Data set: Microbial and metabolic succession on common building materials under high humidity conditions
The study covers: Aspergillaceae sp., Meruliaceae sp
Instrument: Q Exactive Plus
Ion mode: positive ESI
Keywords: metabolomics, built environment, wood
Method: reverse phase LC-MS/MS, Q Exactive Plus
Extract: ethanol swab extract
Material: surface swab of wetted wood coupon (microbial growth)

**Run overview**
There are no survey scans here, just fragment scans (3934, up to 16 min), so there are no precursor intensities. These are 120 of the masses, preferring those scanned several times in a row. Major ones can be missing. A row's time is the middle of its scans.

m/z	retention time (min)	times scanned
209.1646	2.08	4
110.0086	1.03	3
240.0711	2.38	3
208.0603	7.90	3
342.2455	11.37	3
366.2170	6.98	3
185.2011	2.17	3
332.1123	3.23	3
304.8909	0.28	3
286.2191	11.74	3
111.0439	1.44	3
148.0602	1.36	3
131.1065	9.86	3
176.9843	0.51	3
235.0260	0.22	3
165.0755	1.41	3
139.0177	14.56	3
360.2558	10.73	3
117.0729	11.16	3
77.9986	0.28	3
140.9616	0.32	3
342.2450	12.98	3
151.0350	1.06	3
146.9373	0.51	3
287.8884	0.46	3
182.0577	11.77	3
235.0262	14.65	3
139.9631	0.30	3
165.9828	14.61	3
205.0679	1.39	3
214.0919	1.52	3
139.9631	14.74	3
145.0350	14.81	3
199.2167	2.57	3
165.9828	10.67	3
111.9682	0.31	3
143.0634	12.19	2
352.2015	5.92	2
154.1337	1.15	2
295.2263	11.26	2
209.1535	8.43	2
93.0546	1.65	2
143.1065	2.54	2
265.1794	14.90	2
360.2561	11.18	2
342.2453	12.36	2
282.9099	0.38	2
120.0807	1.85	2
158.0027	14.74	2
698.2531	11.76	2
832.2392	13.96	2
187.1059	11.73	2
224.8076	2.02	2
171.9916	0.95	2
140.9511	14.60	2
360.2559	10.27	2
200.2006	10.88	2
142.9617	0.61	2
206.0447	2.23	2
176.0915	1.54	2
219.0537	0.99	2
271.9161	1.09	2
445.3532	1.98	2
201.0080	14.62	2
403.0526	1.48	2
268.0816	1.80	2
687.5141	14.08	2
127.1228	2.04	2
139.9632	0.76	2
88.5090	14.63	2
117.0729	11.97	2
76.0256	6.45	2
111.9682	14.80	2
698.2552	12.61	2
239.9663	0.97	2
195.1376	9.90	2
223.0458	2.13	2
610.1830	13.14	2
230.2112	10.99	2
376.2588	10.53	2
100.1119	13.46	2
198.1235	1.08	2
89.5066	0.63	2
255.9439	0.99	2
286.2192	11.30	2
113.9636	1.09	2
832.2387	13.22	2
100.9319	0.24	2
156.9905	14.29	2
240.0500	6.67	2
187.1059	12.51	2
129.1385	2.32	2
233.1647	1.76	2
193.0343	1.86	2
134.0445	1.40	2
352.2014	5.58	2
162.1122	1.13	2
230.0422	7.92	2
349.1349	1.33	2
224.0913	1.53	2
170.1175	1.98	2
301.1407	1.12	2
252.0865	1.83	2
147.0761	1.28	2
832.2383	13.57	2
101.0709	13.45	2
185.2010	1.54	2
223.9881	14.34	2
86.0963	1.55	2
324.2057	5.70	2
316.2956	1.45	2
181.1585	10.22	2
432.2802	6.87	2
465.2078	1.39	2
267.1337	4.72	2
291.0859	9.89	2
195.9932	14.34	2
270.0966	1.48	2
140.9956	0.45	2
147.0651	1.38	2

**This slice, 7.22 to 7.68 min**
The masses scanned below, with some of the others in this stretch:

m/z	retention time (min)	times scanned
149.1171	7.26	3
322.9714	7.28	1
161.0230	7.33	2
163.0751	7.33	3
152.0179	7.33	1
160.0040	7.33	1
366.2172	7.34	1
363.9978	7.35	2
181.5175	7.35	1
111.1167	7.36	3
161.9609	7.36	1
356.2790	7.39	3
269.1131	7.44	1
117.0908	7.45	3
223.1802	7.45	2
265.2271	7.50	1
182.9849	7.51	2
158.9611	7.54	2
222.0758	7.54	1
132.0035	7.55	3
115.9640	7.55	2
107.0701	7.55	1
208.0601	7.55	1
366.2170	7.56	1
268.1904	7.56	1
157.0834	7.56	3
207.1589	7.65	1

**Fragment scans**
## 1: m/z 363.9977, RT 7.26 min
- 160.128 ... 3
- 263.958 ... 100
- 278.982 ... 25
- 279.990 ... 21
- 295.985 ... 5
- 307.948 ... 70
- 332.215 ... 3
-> Reads as inorganic or metal-containing ion.

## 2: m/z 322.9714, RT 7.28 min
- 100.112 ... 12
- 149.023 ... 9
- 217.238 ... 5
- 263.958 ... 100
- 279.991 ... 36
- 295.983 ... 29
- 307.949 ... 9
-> Reads as inorganic or metal-containing ion.

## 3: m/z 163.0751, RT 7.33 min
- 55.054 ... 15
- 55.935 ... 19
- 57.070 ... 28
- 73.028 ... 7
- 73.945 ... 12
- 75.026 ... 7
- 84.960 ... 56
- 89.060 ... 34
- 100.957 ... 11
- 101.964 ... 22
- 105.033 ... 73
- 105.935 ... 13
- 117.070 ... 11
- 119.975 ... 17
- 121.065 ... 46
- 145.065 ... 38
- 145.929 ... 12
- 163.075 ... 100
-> C10H11O2+; most likely C10H10O2 as [M+H]+. No structure assigned.

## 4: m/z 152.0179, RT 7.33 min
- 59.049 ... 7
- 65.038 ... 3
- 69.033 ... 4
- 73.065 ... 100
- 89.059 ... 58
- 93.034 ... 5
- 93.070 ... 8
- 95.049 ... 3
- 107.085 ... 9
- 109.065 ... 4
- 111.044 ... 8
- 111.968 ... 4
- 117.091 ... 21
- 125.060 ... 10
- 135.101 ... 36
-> No formula scored well. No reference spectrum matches.

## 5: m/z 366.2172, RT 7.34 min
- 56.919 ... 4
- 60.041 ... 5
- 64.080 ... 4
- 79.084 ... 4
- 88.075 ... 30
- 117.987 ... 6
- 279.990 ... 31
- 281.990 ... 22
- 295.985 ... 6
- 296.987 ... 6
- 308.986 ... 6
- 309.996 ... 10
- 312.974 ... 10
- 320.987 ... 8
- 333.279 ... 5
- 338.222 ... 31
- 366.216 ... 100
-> Composition C22H28N3O2+; not identified further. This scan alone may not settle the call.

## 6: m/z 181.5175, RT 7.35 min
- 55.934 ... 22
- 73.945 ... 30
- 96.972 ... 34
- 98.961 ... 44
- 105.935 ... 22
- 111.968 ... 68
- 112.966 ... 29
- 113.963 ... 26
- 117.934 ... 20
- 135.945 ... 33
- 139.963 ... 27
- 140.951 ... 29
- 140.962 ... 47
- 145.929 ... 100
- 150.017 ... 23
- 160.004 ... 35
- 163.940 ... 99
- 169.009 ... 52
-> Reads as inorganic or metal-containing ion.

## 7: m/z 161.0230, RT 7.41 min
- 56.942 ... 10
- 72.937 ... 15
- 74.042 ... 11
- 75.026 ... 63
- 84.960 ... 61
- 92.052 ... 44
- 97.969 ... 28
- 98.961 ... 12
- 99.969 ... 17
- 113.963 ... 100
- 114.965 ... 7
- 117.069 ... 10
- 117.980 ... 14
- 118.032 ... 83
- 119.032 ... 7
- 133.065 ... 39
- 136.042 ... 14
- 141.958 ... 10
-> No formula scored well. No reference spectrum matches.

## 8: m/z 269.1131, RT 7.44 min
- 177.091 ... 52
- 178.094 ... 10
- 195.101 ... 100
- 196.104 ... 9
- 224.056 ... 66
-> Ion formula probably C12H17N2O5+.
Annotated peaks:
- 177.091 C11H13O2+
- 195.101 C11H15O3+
- 224.056 C10H10NO5+

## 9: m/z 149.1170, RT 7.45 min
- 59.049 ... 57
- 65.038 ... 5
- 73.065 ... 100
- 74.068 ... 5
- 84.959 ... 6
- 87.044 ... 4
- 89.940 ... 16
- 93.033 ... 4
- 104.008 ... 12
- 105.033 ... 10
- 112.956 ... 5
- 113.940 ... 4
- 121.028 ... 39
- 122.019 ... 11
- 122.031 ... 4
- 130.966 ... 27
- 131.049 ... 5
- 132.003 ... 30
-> C7H17O3+; most likely C7H16O3 as [M+H]+. No structure assigned. Likely class: Organooxygen compounds.
Annotated peaks:
- 59.049 C3H7O+
- 65.038 C5H5+
- 73.065 C4H9O+

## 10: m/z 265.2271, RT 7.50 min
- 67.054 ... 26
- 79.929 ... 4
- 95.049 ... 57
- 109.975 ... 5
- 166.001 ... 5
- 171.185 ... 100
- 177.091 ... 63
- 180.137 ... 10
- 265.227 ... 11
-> C16H29N2O+; most likely C16H28N2O as [M+H]+. No structure assigned.
Possible structures for C16H28N2O [M+H]+ (probability):
- 1-[1-(furan-2-yl)ethyl]-2-propan-2-yl-5-propylpiperazine, CCCC1CN(C(C)c2ccco2)C(C(C)C)CN1: 0.05
- CCC1(C)CN(C(C)c2ccco2)C(C(C)C)CN1: 0.05
- not listed: 0.90
Annotated peaks:
- 67.054 C5H7+
- 95.049 C6H7O+
- 171.185 C10H23N2+
- 180.137 C11H18NO+
- 265.227 C16H29N2O+ (precursor)

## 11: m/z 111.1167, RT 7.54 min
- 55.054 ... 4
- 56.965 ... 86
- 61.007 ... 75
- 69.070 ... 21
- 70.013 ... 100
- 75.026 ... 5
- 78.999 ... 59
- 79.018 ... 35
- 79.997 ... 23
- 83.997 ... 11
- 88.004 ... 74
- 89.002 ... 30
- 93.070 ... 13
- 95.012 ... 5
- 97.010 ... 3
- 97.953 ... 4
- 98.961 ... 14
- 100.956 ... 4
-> Ion formula probably C8H15+. May be an in-source fragment. Much of the strong signal is not assigned to this ion.

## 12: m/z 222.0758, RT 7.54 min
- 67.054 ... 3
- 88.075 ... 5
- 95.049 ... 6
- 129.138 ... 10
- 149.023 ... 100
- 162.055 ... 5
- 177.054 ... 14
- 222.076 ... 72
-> Composition C11H12NO4+; not identified further.
Annotated peaks:
- 95.049 C6H7O+
- 149.023 C8H5O3+
- 162.055 C9H8NO2+
- 177.054 C10H9O3+
- 222.076 C11H12NO4+ (precursor)

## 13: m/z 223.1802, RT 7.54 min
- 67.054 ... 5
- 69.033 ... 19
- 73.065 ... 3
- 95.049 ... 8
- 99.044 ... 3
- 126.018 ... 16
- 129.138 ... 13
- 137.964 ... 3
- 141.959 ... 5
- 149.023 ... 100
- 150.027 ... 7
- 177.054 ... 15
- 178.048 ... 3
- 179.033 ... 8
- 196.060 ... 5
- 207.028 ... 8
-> Ion formula probably C13H23N2O+. This spectrum alone may not be enough to confirm it. Much of the strong signal is not assigned to this ion.

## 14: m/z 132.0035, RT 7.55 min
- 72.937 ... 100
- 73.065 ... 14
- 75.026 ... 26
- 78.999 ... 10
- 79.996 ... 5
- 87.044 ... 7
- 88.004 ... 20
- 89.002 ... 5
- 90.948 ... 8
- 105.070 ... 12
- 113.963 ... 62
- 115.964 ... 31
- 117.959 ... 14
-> No formula scored well. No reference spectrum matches.

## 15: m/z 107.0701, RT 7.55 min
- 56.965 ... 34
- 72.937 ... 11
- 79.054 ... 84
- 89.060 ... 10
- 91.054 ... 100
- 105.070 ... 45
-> Composition C4H11O3+; not identified further. Much of the strong signal is not assigned to this ion.

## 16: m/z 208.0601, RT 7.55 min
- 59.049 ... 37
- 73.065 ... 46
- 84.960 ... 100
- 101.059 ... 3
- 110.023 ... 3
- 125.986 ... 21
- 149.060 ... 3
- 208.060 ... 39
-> Ion formula probably C10H10NO4+. This spectrum alone may not be enough to confirm it.

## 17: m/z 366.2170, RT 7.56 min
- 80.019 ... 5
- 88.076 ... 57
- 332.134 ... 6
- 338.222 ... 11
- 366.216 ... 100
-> C22H28N3O2+; most likely C22H27N3O2 as [M+H]+. No structure assigned.
Annotated peaks:
- 88.076 C4H10NO+
- 338.222 C21H28N3O+
- 366.216 C22H28N3O2+ (precursor)

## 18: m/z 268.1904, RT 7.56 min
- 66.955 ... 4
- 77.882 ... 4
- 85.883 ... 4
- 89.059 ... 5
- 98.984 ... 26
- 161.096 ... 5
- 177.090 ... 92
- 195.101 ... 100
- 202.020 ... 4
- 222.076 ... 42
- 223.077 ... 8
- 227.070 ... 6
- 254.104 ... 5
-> Composition C15H26NO3+; not identified further. Much of the strong signal is not assigned to this ion.

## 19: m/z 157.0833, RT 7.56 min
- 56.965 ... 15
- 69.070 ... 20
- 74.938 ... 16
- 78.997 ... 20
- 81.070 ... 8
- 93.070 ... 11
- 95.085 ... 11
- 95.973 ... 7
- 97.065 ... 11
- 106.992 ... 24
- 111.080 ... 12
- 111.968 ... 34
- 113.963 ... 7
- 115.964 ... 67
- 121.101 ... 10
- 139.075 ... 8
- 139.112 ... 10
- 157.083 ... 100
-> Ion formula probably C6H14NaO3+. This scan alone may not settle the call. Much of the strong signal is not assigned to this ion.

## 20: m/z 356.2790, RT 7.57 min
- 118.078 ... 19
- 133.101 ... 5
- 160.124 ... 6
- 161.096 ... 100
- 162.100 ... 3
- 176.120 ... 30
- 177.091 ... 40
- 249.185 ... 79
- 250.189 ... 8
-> Tentatively 1,4-bis(2-tert-butylperoxypropan-2-yl)benzene, CC(C)(C)OOC(C)(C)c1ccc(C(C)(C)OOC(C)(C)C)cc1 (C20H34O4, [M+NH4]+).
Possible structures for C20H34O4 [M+NH4]+ (probability):
- 1,4-bis(2-tert-butylperoxypropan-2-yl)benzene, CC(C)(C)OOC(C)(C)c1ccc(C(C)(C)OOC(C)(C)C)cc1: 0.57
- not listed: 0.43
Annotated peaks:
- 118.078 C9H10+•
- 133.101 C10H13+
- 161.096 C11H13O+
- 176.120 C12H16O+•
- 177.091 C11H13O2+

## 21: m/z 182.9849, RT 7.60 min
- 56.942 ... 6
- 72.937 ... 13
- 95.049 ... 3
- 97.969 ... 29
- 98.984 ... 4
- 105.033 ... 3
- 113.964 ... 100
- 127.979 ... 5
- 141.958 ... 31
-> Reads as inorganic or metal-containing ion.

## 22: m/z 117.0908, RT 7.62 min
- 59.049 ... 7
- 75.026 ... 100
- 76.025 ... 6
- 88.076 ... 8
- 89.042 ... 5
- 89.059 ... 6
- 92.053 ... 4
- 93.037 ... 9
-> Ion formula probably C6H13O2+. This scan alone may not settle the call. Much of the strong signal is not assigned to this ion.

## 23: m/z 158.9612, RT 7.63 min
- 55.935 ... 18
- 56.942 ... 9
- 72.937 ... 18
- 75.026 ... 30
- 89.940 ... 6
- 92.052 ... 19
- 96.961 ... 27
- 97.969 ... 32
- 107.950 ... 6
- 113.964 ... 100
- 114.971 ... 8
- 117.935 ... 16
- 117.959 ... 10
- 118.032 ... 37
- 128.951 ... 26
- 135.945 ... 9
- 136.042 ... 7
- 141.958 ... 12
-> Reads as inorganic or metal-containing ion.

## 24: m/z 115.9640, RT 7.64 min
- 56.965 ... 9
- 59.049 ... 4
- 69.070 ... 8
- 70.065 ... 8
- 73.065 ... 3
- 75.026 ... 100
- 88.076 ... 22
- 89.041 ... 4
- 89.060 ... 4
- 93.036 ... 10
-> No formula scored well. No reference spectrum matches.

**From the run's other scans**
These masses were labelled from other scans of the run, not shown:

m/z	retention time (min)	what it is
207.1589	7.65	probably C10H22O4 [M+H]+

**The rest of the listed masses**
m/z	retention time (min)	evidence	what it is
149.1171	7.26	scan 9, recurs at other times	probably C7H16O3 [M+H]+ (perhaps background, or a peak's tail)
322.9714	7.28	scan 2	probably an inorganic or metal-containing ion
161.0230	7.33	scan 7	unlabelled
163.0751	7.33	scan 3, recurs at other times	probably C10H10O2 [M+H]+ (perhaps background, or a peak's tail)
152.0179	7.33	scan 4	unlabelled
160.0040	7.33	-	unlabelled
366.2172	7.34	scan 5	probably C22H28N3O2+
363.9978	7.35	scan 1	probably an inorganic or metal-containing ion
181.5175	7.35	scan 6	probably an inorganic or metal-containing ion
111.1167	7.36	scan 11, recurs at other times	tentatively C8H15+ (the spectrum may be mixed) (perhaps background, or a peak's tail)
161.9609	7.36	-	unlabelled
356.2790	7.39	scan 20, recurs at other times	tentatively 1,4-bis(2-tert-butylperoxypropan-2-yl)benzene, C20H34O4 [M+NH4]+, usually a lab contaminant (perhaps background, or a peak's tail)
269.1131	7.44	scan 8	tentatively C12H17N2O5+
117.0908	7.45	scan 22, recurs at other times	tentatively C6H13O2+ (the spectrum may be mixed) (perhaps background, or a peak's tail)
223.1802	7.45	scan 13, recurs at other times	tentatively C13H23N2O+ (the spectrum may be mixed) (perhaps background, or a peak's tail)
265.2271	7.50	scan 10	probably C16H28N2O [M+H]+
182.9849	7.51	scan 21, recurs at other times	probably an inorganic or metal-containing ion (perhaps background, or a peak's tail)
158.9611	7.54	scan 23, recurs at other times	probably an inorganic or metal-containing ion (perhaps background, or a peak's tail)
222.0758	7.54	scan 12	C11H12NO4+
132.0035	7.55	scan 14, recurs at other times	unlabelled (perhaps background, or a peak's tail)
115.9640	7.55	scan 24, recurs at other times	unlabelled (perhaps background, or a peak's tail)
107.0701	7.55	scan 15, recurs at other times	probably C4H11O3+ (the spectrum may be mixed) (perhaps background, or a peak's tail)
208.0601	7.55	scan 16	tentatively C10H10NO4+
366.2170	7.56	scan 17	probably C22H27N3O2 [M+H]+
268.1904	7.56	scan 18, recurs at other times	probably C15H26NO3+ (the spectrum may be mixed) (perhaps background, or a peak's tail)
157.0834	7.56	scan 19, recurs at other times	tentatively C6H14NaO3+ (the spectrum may be mixed) (perhaps background, or a peak's tail)